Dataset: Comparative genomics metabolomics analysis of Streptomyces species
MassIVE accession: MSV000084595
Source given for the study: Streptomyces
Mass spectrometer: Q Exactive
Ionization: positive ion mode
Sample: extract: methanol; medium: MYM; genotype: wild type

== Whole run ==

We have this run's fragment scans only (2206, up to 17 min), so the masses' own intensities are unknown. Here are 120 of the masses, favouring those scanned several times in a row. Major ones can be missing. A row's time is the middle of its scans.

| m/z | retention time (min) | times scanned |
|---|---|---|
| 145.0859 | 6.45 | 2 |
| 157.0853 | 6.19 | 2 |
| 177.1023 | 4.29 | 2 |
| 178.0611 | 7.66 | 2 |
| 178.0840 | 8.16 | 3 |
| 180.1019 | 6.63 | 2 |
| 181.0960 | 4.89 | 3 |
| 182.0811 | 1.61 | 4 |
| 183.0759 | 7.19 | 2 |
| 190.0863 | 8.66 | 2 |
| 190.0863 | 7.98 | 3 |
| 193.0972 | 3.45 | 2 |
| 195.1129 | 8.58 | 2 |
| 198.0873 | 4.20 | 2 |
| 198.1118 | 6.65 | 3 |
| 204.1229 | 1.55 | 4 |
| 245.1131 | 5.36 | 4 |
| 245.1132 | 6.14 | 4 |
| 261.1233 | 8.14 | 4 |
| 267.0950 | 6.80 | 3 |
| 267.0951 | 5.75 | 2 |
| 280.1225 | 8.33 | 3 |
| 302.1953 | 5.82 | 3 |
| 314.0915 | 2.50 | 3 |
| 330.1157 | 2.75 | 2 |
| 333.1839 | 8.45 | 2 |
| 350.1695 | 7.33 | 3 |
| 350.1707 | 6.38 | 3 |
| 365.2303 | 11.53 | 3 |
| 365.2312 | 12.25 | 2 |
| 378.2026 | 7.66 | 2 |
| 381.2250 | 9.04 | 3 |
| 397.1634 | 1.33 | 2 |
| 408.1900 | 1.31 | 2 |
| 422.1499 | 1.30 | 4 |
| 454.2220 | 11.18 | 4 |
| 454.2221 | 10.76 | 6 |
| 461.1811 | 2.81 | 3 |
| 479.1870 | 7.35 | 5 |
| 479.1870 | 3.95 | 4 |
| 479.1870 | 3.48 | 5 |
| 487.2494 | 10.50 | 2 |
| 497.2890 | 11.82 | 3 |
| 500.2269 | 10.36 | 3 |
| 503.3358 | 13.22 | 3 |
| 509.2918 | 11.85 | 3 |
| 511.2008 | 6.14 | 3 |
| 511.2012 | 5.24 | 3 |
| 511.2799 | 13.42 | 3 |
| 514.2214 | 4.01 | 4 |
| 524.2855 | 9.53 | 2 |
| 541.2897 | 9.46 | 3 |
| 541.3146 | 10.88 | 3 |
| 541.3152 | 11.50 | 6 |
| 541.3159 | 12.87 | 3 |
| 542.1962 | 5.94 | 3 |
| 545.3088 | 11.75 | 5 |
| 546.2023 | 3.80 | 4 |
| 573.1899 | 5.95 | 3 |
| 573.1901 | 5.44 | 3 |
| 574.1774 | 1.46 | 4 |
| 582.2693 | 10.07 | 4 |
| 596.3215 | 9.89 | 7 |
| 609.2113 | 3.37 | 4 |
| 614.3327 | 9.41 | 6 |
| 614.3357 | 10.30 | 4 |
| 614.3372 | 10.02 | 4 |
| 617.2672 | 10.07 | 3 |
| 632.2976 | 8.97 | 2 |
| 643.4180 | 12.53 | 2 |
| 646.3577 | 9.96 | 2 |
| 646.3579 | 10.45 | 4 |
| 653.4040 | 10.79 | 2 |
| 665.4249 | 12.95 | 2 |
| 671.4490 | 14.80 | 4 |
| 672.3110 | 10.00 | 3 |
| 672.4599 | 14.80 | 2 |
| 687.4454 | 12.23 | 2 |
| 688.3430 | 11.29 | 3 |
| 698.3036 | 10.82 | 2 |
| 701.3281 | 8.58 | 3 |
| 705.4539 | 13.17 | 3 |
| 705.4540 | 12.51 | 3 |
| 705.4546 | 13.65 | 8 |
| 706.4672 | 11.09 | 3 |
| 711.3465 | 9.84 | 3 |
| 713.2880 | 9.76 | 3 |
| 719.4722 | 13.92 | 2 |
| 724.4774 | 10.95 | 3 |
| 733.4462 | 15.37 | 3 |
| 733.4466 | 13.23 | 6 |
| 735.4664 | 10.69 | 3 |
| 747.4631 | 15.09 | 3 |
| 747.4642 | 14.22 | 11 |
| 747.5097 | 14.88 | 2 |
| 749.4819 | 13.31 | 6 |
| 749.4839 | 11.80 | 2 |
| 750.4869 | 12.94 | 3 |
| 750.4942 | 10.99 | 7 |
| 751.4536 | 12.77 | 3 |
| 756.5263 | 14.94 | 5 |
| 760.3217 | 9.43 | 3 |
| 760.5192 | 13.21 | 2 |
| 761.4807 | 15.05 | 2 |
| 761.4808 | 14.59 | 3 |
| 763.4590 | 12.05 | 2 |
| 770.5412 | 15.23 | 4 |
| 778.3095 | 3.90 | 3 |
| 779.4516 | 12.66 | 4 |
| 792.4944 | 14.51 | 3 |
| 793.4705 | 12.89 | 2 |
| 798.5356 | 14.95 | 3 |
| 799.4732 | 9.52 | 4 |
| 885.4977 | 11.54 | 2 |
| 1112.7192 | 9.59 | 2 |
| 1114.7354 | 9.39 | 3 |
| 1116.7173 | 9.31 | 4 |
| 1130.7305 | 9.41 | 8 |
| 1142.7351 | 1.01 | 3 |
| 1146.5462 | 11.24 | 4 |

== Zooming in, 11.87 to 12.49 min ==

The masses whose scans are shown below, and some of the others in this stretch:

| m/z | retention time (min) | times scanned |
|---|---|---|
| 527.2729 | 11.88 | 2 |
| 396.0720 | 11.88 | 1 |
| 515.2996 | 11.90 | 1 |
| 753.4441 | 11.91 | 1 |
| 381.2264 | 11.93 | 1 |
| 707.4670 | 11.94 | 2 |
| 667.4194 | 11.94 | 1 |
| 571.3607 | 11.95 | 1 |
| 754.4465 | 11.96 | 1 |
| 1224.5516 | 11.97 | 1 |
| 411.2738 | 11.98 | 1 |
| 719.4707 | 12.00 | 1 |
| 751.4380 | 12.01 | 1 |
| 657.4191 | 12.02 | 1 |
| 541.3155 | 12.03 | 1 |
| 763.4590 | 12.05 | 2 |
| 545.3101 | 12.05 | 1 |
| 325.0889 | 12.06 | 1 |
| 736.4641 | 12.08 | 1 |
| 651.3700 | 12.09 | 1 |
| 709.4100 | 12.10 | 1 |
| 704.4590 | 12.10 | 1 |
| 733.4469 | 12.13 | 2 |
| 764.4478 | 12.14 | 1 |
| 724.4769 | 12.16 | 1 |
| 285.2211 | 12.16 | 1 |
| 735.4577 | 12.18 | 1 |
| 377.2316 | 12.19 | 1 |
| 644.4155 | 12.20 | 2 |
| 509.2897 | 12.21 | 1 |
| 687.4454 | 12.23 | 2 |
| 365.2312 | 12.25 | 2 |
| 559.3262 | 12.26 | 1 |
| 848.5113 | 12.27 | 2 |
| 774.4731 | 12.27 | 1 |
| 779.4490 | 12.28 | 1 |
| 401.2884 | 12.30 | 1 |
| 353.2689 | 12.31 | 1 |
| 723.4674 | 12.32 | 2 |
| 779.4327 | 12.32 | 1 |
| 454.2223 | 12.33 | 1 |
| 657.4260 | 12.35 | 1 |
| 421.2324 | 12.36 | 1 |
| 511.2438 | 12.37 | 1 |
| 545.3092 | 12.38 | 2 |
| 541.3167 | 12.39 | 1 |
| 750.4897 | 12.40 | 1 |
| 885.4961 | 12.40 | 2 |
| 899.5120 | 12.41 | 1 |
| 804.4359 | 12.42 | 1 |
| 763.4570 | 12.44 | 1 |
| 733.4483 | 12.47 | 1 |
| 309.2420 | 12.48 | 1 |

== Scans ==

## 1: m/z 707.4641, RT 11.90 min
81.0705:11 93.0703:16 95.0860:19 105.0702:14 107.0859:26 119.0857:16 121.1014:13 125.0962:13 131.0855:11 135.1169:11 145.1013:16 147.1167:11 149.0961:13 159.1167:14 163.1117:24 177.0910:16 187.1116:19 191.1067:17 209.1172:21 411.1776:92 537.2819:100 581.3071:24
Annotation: Low-mass fragments fit 163.1117 C11H15O+, 159.1167 C12H15+, 149.0961 C10H13O+, 147.1167 C11H15+, 145.1013 C11H13+, 135.1169 C10H15+, 131.0855 C10H11+, 125.0962 C8H13O+, 121.1014 C9H13+, 119.0857 C9H11+, 107.0859 C8H11+, 105.0702 C8H9+, 95.0860 C7H11+, 93.0703 C7H9+, 81.0705 C6H9+.

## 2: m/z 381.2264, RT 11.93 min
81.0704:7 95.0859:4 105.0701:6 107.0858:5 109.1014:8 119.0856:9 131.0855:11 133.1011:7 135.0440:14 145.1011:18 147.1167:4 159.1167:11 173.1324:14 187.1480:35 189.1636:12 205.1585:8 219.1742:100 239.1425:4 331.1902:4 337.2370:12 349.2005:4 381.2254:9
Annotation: Best ion formula, uncertain: C21H33O6+. Estimated probability 0.65.
Fragment ions:
- m/z 81.0704 C6H9+
- m/z 95.0859 C7H11+
- m/z 105.0701 C8H9+
- m/z 107.0858 C8H11+
- m/z 109.1014 C8H13+
- m/z 119.0856 C9H11+
- m/z 131.0855 C10H11+
- m/z 133.1011 C10H13+
- m/z 135.0440 C8H7O2+
- m/z 145.1011 C11H13+
- m/z 147.1167 C11H15+
- m/z 159.1167 C12H15+
- m/z 173.1324 C13H17+
- m/z 187.1480 C14H19+
- m/z 189.1636 C14H21+
- m/z 205.1585 C14H21O+
- m/z 219.1742 C15H23O+
- m/z 331.1902 C20H27O4+
- m/z 337.2370 C20H33O4+
- m/z 349.2005 C20H29O5+
- m/z 381.2254 C21H33O6+ (precursor)

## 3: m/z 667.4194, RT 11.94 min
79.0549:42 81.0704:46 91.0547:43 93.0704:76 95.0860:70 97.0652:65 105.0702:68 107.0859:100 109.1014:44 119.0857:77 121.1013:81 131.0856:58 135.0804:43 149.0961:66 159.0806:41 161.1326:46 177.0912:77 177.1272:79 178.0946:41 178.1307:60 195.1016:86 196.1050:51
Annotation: Ranked ion formulas (unconfirmed): C40H59O8+, score 0.60. If right, neutral C40H58O8, [M+H]+. Assuming C40H59O8+: fragment formulas: 195.1016 C11H15O3+, 177.1272 C12H17O+, 177.0912 C11H13O2+, 161.1326 C12H17+, 159.0806 C11H11O+, 149.0961 C10H13O+, 135.0804 C9H11O+, 131.0856 C10H11+, 121.1013 C9H13+, 119.0857 C9H11+, 109.1014 C8H13+, 107.0859 C8H11+, 105.0702 C8H9+, 97.0652 C6H9O+, 95.0860 C7H11+, 93.0704 C7H9+, 91.0547 C7H7+, 81.0704 C6H9+, 79.0549 C6H7+.

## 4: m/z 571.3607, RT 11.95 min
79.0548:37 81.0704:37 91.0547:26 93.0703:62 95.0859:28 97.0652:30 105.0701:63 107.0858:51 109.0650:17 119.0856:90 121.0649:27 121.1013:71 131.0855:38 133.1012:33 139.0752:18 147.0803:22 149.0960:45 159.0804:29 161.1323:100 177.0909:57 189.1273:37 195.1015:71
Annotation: Best ion formula, uncertain: C34H51O7+. Estimated probability 0.76.
Fragment ions:
- m/z 79.0548 C6H7+
- m/z 81.0704 C6H9+
- m/z 91.0547 C7H7+
- m/z 93.0703 C7H9+
- m/z 95.0859 C7H11+
- m/z 97.0652 C6H9O+
- m/z 105.0701 C8H9+
- m/z 107.0858 C8H11+
- m/z 109.0650 C7H9O+
- m/z 119.0856 C9H11+
- m/z 121.0649 C8H9O+
- m/z 121.1013 C9H13+
- m/z 131.0855 C10H11+
- m/z 133.1012 C10H13+
- m/z 139.0752 C8H11O2+
- m/z 147.0803 C10H11O+
- m/z 149.0960 C10H13O+
- m/z 159.0804 C11H11O+
- m/z 161.1323 C12H17+
- m/z 177.0909 C11H13O2+
- m/z 189.1273 C13H17O+
- m/z 195.1015 C11H15O3+

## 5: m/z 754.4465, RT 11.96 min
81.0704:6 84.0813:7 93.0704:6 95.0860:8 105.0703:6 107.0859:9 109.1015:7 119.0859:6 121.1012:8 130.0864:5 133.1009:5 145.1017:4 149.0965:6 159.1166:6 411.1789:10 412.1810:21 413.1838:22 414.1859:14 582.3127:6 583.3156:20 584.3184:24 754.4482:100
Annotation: Low-mass fragments fit 159.1166 C12H15+, 149.0965 C10H13O+, 145.1017 C11H13+, 133.1009 C10H13+, 130.0864 C6H12NO2+, 121.1012 C9H13+, 119.0859 C9H11+, 109.1015 C8H13+, 107.0859 C8H11+, 105.0703 C8H9+, 95.0860 C7H11+, 93.0704 C7H9+, 84.0813 C5H10N+, 81.0704 C6H9+.

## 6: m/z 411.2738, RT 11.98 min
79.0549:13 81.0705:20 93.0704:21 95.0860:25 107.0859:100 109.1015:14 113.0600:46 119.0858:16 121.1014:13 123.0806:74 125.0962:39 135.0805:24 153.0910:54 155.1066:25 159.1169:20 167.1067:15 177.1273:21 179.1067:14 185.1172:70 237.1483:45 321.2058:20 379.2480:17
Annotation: Best ion formula, uncertain: C23H39O6+. Estimated probability 0.77.
Fragment ions:
- m/z 79.0549 C6H7+
- m/z 81.0705 C6H9+
- m/z 93.0704 C7H9+
- m/z 95.0860 C7H11+
- m/z 107.0859 C8H11+
- m/z 109.1015 C8H13+
- m/z 113.0600 C6H9O2+
- m/z 119.0858 C9H11+
- m/z 121.1014 C9H13+
- m/z 123.0806 C8H11O+
- m/z 125.0962 C8H13O+
- m/z 135.0805 C9H11O+
- m/z 153.0910 C9H13O2+
- m/z 155.1066 C9H15O2+
- m/z 159.1169 C12H15+
- m/z 167.1067 C10H15O2+
- m/z 177.1273 C12H17O+
- m/z 179.1067 C11H15O2+
- m/z 185.1172 C10H17O3+
- m/z 237.1483 C14H21O3+
- m/z 321.2058 C19H29O4+
- m/z 379.2480 C22H35O5+

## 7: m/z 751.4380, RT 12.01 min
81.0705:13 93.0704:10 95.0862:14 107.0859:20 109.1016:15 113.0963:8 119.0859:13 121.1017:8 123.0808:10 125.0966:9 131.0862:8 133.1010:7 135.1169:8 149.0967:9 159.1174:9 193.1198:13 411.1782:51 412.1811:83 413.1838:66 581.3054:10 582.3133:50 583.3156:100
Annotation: Low-mass fragments fit 159.1174 C12H15+, 149.0967 C10H13O+, 135.1169 C10H15+, 133.1010 C10H13+, 131.0862 C10H11+, 125.0966 C8H13O+, 123.0808 C8H11O+, 121.1017 C9H13+, 119.0859 C9H11+, 113.0963 C7H13O+, 109.1016 C8H13+, 107.0859 C8H11+, 95.0862 C7H11+, 93.0704 C7H9+, 81.0705 C6H9+.

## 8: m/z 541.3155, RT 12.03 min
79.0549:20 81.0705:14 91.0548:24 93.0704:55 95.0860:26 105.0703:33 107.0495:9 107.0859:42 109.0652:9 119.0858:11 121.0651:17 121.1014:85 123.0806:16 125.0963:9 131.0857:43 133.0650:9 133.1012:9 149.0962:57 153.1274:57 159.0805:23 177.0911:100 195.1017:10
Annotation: Best ion formula, uncertain: C32H45O7+. Estimated probability 0.86.
Fragment ions:
- m/z 79.0549 C6H7+
- m/z 81.0705 C6H9+
- m/z 91.0548 C7H7+
- m/z 93.0704 C7H9+
- m/z 95.0860 C7H11+
- m/z 105.0703 C8H9+
- m/z 107.0495 C7H7O+
- m/z 107.0859 C8H11+
- m/z 109.0652 C7H9O+
- m/z 119.0858 C9H11+
- m/z 121.0651 C8H9O+
- m/z 121.1014 C9H13+
- m/z 123.0806 C8H11O+
- m/z 125.0963 C8H13O+
- m/z 131.0857 C10H11+
- m/z 133.0650 C9H9O+
- m/z 133.1012 C10H13+
- m/z 149.0962 C10H13O+
- m/z 153.1274 C10H17O+
- m/z 159.0805 C11H11O+
- m/z 177.0911 C11H13O2+
- m/z 195.1017 C11H15O3+

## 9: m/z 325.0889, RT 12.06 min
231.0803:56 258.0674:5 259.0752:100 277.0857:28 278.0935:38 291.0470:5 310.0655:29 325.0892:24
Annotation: Precursor ion composition C19H17O3S+; no structure assigned.
Fragment ions:
- m/z 231.0803 C17H11O+
- m/z 259.0752 C18H11O2+
- m/z 277.0857 C18H13O3+
- m/z 278.0935 C18H14O3+•
- m/z 291.0470 C18H11O2S+
- m/z 310.0655 C18H14O3S+•
- m/z 325.0892 C19H17O3S+ (precursor)

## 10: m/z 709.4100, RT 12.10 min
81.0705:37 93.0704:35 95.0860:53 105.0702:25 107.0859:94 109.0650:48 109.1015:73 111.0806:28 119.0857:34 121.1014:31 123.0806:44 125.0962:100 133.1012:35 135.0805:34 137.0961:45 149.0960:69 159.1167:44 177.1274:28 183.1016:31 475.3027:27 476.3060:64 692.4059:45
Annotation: Ranked ion formulas (unconfirmed): C45H57O7+, score 0.57. If right, neutral C45H56O7, [M+H]+. Assuming C45H57O7+: assigned ions: 183.1016 C10H15O3+, 177.1274 C12H17O+, 159.1167 C12H15+, 149.0960 C10H13O+, 137.0961 C9H13O+, 135.0805 C9H11O+, 133.1012 C10H13+, 125.0962 C8H13O+, 123.0806 C8H11O+, 121.1014 C9H13+, 119.0857 C9H11+, 111.0806 C7H11O+, 109.1015 C8H13+, 109.0650 C7H9O+, 107.0859 C8H11+, 105.0702 C8H9+, 95.0860 C7H11+, 93.0704 C7H9+, 81.0705 C6H9+.

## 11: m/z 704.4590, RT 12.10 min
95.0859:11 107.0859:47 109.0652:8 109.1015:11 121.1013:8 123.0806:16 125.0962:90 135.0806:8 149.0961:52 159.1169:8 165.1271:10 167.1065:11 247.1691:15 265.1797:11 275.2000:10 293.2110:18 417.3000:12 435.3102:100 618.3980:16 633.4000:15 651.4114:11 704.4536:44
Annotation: Low-mass fragments fit 159.1169 C12H15+, 149.0961 C10H13O+, 135.0806 C9H11O+, 125.0962 C8H13O+, 123.0806 C8H11O+, 121.1013 C9H13+, 109.1015 C8H13+, 109.0652 C7H9O+, 107.0859 C8H11+, 95.0859 C7H11+. Ranked ion formulas (unconfirmed): C36H66NO12+, score 0.24.

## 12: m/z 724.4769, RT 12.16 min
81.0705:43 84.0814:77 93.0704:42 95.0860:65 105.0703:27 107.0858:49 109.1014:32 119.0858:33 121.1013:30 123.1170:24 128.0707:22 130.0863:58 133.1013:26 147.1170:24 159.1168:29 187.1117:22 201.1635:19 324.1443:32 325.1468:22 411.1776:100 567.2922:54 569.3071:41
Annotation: Low-mass fragments fit 159.1168 C12H15+, 147.1170 C11H15+, 133.1013 C10H13+, 130.0863 C6H12NO2+, 128.0707 C6H10NO2+, 123.1170 C9H15+, 121.1013 C9H13+, 119.0858 C9H11+, 109.1014 C8H13+, 107.0858 C8H11+, 105.0703 C8H9+, 95.0860 C7H11+, 93.0704 C7H9+, 84.0814 C5H10N+, 81.0705 C6H9+. Ranked ion formulas (unconfirmed): C36H71NO11P+, score 0.16.

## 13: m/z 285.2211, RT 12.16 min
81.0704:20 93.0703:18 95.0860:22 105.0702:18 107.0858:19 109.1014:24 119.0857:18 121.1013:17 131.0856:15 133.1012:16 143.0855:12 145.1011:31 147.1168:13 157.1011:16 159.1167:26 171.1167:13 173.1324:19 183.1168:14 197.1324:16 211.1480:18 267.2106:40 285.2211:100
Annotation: The ion is C20H29O+. Estimated probability 1.00.
Fragment ions:
- m/z 81.0704 C6H9+
- m/z 93.0703 C7H9+
- m/z 95.0860 C7H11+
- m/z 105.0702 C8H9+
- m/z 107.0858 C8H11+
- m/z 109.1014 C8H13+
- m/z 119.0857 C9H11+
- m/z 121.1013 C9H13+
- m/z 131.0856 C10H11+
- m/z 133.1012 C10H13+
- m/z 143.0855 C11H11+
- m/z 145.1011 C11H13+
- m/z 147.1168 C11H15+
- m/z 157.1011 C12H13+
- m/z 159.1167 C12H15+
- m/z 171.1167 C13H15+
- m/z 173.1324 C13H17+
- m/z 183.1168 C14H15+
- m/z 197.1324 C15H17+
- m/z 211.1480 C16H19+
- m/z 267.2106 C20H27+
- m/z 285.2211 C20H29O+ (precursor)

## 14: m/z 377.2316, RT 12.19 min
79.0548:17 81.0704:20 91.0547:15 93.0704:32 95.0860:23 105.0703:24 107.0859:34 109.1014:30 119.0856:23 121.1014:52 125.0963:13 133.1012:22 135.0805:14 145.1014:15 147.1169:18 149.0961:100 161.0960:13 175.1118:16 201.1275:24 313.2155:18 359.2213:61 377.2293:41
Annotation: Ion C22H33O5+, likely [M+H]+ of C22H32O5; structure open. Estimated probability 0.84.
Fragment ions:
- m/z 79.0548 C6H7+
- m/z 81.0704 C6H9+
- m/z 91.0547 C7H7+
- m/z 93.0704 C7H9+
- m/z 95.0860 C7H11+
- m/z 105.0703 C8H9+
- m/z 107.0859 C8H11+
- m/z 109.1014 C8H13+
- m/z 119.0856 C9H11+
- m/z 121.1014 C9H13+
- m/z 125.0963 C8H13O+
- m/z 133.1012 C10H13+
- m/z 135.0805 C9H11O+
- m/z 145.1014 C11H13+
- m/z 147.1169 C11H15+
- m/z 149.0961 C10H13O+
- m/z 161.0960 C11H13O+
- m/z 175.1118 C12H15O+
- m/z 201.1275 C14H17O+
- m/z 313.2155 C21H29O2+
- m/z 359.2213 C22H31O4+
- m/z 377.2293 C22H33O5+ (precursor)

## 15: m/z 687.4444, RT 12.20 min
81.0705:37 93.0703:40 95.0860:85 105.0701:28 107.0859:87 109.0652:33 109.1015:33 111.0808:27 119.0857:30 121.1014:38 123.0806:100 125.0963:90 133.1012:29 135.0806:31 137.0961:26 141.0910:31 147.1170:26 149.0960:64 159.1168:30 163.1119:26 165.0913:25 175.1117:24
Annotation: Low-mass fragments fit 165.0913 C10H13O2+, 163.1119 C11H15O+, 159.1168 C12H15+, 149.0960 C10H13O+, 147.1170 C11H15+, 141.0910 C8H13O2+, 137.0961 C9H13O+, 135.0806 C9H11O+, 133.1012 C10H13+, 125.0963 C8H13O+, 123.0806 C8H11O+, 121.1014 C9H13+, 119.0857 C9H11+, 111.0808 C7H11O+, 109.1015 C8H13+, 109.0652 C7H9O+, 107.0859 C8H11+, 105.0701 C8H9+, 95.0860 C7H11+, 93.0703 C7H9+, 81.0705 C6H9+.

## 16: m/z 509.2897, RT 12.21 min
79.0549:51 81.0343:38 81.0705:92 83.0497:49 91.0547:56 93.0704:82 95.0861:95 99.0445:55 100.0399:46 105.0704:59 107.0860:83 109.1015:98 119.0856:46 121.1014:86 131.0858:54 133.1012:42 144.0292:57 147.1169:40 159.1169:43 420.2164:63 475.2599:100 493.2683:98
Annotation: Low-mass fragments fit 159.1169 C12H15+, 147.1169 C11H15+, 144.0292 C5H6NO4+, 133.1012 C10H13+, 131.0858 C10H11+, 121.1014 C9H13+, 119.0856 C9H11+, 109.1015 C8H13+, 107.0860 C8H11+, 105.0704 C8H9+, 100.0399 C4H6NO2+, 99.0445 C5H7O2+, 95.0861 C7H11+, 93.0704 C7H9+, 91.0547 C7H7+, 83.0497 C5H7O+, 81.0705 C6H9+.

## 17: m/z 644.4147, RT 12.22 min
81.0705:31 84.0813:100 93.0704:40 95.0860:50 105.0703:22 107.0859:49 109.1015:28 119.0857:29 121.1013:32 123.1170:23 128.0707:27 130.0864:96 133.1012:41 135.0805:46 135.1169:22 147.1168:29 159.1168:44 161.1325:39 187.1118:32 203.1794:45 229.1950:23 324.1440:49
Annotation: The ion is C37H58NO8+. Estimated probability 0.98.
Fragment ions:
- m/z 81.0705 C6H9+
- m/z 84.0813 C5H10N+
- m/z 93.0704 C7H9+
- m/z 95.0860 C7H11+
- m/z 105.0703 C8H9+
- m/z 107.0859 C8H11+
- m/z 109.1015 C8H13+
- m/z 119.0857 C9H11+
- m/z 121.1013 C9H13+
- m/z 123.1170 C9H15+
- m/z 128.0707 C6H10NO2+
- m/z 130.0864 C6H12NO2+
- m/z 133.1012 C10H13+
- m/z 135.0805 C9H11O+
- m/z 135.1169 C10H15+
- m/z 147.1168 C11H15+
- m/z 159.1168 C12H15+
- m/z 161.1325 C12H17+
- m/z 187.1118 C13H15O+
- m/z 203.1794 C15H23+
- m/z 229.1950 C17H25+
- m/z 324.1440 C16H22NO6+

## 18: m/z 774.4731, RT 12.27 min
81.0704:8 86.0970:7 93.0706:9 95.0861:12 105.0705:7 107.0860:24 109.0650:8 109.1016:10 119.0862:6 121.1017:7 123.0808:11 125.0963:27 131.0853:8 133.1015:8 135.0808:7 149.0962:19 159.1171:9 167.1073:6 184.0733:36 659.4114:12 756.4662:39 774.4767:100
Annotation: Low-mass fragments fit 167.1073 C10H15O2+, 159.1171 C12H15+, 149.0962 C10H13O+, 135.0808 C9H11O+, 133.1015 C10H13+, 131.0853 C10H11+, 125.0963 C8H13O+, 123.0808 C8H11O+, 121.1017 C9H13+, 109.1016 C8H13+, 109.0650 C7H9O+, 107.0860 C8H11+, 105.0705 C8H9+, 95.0861 C7H11+, 86.0970 C5H12N+, 81.0704 C6H9+.

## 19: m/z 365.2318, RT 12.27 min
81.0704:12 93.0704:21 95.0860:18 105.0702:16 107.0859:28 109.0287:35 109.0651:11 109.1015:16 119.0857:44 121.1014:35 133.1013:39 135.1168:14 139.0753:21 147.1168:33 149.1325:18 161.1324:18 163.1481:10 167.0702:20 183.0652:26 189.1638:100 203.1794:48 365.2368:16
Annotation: The ion is C21H33O5+. Estimated probability 1.00.
Fragment ions:
- m/z 81.0704 C6H9+
- m/z 93.0704 C7H9+
- m/z 95.0860 C7H11+
- m/z 105.0702 C8H9+
- m/z 107.0859 C8H11+
- m/z 109.0287 C6H5O2+
- m/z 109.0651 C7H9O+
- m/z 109.1015 C8H13+
- m/z 119.0857 C9H11+
- m/z 121.1014 C9H13+
- m/z 133.1013 C10H13+
- m/z 135.1168 C10H15+
- m/z 139.0753 C8H11O2+
- m/z 147.1168 C11H15+
- m/z 149.1325 C11H17+
- m/z 161.1324 C12H17+
- m/z 163.1481 C12H19+
- m/z 167.0702 C9H11O3+
- m/z 183.0652 C9H11O4+
- m/z 189.1638 C14H21+
- m/z 203.1794 C15H23+
- m/z 365.2368 C21H33O5+ (precursor)

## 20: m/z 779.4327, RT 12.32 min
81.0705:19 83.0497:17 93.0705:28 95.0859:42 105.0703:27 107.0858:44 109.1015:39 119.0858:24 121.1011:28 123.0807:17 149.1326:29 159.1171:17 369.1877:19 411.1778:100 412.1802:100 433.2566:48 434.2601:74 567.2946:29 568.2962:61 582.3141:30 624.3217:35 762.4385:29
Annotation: Low-mass fragments fit 159.1171 C12H15+, 149.1326 C11H17+, 123.0807 C8H11O+, 121.1011 C9H13+, 119.0858 C9H11+, 109.1015 C8H13+, 107.0858 C8H11+, 105.0703 C8H9+, 95.0859 C7H11+, 93.0705 C7H9+, 83.0497 C5H7O+, 81.0705 C6H9+.

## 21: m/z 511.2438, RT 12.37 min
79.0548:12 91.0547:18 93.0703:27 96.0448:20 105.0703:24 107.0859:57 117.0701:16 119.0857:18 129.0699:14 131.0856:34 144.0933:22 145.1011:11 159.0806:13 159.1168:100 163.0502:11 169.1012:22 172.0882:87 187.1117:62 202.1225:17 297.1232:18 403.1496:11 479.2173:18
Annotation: Losses from the precursor: CH4O to 479.2173. Ranked ion formulas (unconfirmed): C28H35N2O7+, score 0.81. Assuming C28H35N2O7+: assigned product ions: 479.2173 C27H31N2O6+, 403.1496 C20H23N2O7+, 297.1232 C17H17N2O3+, 202.1225 C13H16NO+, 187.1117 C13H15O+, 169.1012 C13H13+, 163.0502 C8H7N2O2+, 159.1168 C12H15+, 159.0806 C11H11O+, 145.1011 C11H13+, 131.0856 C10H11+, 129.0699 C10H9+, 119.0857 C9H11+, 117.0701 C9H9+, 107.0859 C8H11+, 105.0703 C8H9+, 96.0448 C5H6NO+, 93.0703 C7H9+, 91.0547 C7H7+, 79.0548 C6H7+.

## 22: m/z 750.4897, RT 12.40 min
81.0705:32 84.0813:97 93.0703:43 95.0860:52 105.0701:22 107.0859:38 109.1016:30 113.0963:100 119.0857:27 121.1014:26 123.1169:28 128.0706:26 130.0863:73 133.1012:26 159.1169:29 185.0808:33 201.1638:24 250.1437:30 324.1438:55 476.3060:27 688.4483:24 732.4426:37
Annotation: Low-mass fragments fit 159.1169 C12H15+, 133.1012 C10H13+, 130.0863 C6H12NO2+, 128.0706 C6H10NO2+, 123.1169 C9H15+, 121.1014 C9H13+, 119.0857 C9H11+, 113.0963 C7H13O+, 109.1016 C8H13+, 107.0859 C8H11+, 105.0701 C8H9+, 95.0860 C7H11+, 93.0703 C7H9+, 84.0813 C5H10N+, 81.0705 C6H9+.

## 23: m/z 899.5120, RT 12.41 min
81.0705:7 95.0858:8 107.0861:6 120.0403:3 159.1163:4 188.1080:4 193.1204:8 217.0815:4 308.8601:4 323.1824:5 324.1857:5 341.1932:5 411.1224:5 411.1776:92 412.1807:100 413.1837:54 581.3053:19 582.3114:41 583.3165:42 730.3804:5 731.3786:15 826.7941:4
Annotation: Low-mass fragments fit 107.0861 C8H11+, 95.0858 C7H11+.

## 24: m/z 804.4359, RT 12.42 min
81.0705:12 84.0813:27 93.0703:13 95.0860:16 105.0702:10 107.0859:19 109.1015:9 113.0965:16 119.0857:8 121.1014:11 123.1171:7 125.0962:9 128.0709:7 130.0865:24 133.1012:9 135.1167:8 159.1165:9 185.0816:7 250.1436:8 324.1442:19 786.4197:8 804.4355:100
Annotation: Low-mass fragments fit 159.1165 C12H15+, 135.1167 C10H15+, 133.1012 C10H13+, 130.0865 C6H12NO2+, 128.0709 C6H10NO2+, 125.0962 C8H13O+, 123.1171 C9H15+, 121.1014 C9H13+, 119.0857 C9H11+, 113.0965 C7H13O+, 109.1015 C8H13+, 107.0859 C8H11+, 105.0702 C8H9+, 95.0860 C7H11+, 93.0703 C7H9+, 84.0813 C5H10N+.

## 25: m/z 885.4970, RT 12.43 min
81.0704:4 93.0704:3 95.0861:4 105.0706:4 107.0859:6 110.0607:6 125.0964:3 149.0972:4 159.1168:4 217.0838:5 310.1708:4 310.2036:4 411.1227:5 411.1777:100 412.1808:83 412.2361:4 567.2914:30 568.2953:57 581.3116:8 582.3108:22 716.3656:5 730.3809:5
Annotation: Low-mass fragments fit 110.0607 C6H8NO+, 107.0859 C8H11+.

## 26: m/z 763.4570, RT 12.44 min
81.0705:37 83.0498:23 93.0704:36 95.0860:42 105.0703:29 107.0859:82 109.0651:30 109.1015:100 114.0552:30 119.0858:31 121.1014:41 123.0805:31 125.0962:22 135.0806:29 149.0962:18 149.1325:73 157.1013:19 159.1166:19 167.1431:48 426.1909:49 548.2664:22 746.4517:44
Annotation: Low-mass fragments fit 167.1431 C11H19O+, 159.1166 C12H15+, 157.1013 C12H13+, 149.1325 C11H17+, 149.0962 C10H13O+, 135.0806 C9H11O+, 125.0962 C8H13O+, 123.0805 C8H11O+, 121.1014 C9H13+, 119.0858 C9H11+, 114.0552 C5H8NO2+, 109.1015 C8H13+, 109.0651 C7H9O+, 107.0859 C8H11+, 105.0703 C8H9+, 95.0860 C7H11+, 93.0704 C7H9+, 83.0498 C5H7O+, 81.0705 C6H9+.

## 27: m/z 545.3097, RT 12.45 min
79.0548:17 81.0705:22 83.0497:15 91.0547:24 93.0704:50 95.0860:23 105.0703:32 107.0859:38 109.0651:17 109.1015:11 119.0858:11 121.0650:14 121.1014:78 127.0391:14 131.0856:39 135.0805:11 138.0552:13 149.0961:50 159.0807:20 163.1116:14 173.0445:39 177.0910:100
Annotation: Best ion formula, uncertain: C31H45O8+. Estimated probability 0.65.
Fragment ions:
- m/z 79.0548 C6H7+
- m/z 81.0705 C6H9+
- m/z 83.0497 C5H7O+
- m/z 91.0547 C7H7+
- m/z 93.0704 C7H9+
- m/z 95.0860 C7H11+
- m/z 105.0703 C8H9+
- m/z 107.0859 C8H11+
- m/z 109.0651 C7H9O+
- m/z 109.1015 C8H13+
- m/z 119.0858 C9H11+
- m/z 121.0650 C8H9O+
- m/z 121.1014 C9H13+
- m/z 127.0391 C6H7O3+
- m/z 131.0856 C10H11+
- m/z 135.0805 C9H11O+
- m/z 149.0961 C10H13O+
- m/z 159.0807 C11H11O+
- m/z 163.1116 C11H15O+
- m/z 173.0445 C7H9O5+
- m/z 177.0910 C11H13O2+

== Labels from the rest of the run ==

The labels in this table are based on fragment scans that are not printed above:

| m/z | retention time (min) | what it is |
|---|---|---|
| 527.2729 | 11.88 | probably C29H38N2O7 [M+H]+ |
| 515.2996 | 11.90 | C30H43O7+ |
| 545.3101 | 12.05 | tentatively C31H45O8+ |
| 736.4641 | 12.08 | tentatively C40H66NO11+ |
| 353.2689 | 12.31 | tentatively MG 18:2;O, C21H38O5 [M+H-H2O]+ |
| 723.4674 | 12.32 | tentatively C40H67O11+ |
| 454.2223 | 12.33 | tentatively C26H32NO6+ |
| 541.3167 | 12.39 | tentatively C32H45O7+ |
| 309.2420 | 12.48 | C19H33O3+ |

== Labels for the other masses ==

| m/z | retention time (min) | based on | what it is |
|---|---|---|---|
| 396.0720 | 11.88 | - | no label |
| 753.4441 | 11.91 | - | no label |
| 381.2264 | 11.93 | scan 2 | tentatively C21H33O6+ |
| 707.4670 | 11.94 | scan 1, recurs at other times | no label (perhaps background, or a peak's tail) |
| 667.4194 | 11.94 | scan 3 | no label |
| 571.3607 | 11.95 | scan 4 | tentatively C34H51O7+ |
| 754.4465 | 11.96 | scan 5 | no label |
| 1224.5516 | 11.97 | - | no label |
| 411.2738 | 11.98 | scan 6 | tentatively C23H39O6+ |
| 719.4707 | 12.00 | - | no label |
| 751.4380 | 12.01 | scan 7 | no label |
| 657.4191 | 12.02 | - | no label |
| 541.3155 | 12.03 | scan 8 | tentatively C32H45O7+ |
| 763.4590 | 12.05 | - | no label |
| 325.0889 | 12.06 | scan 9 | C19H17O3S+ |
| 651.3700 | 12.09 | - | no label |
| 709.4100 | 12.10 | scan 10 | no label |
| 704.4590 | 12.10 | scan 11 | no label |
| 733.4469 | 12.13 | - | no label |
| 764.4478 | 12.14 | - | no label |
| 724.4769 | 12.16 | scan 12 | no label |
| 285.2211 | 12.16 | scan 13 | C20H29O+ |
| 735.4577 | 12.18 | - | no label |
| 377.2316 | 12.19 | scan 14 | probably C22H32O5 [M+H]+ |
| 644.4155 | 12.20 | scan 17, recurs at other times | C37H58NO8+ (perhaps background, or a peak's tail) |
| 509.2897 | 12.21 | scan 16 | no label |
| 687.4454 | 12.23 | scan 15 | no label |
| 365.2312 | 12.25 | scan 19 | C21H33O5+ |
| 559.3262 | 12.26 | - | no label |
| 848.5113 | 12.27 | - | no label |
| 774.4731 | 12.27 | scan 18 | no label |
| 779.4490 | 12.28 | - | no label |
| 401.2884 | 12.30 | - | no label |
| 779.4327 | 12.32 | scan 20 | no label |
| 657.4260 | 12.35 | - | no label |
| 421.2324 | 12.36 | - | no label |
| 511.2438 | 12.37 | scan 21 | no label |
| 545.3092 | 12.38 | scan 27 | tentatively C31H45O8+ |
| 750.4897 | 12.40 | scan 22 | no label |
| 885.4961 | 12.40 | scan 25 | no label |
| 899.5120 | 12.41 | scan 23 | no label |
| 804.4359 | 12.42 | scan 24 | no label |
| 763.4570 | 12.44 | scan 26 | no label |
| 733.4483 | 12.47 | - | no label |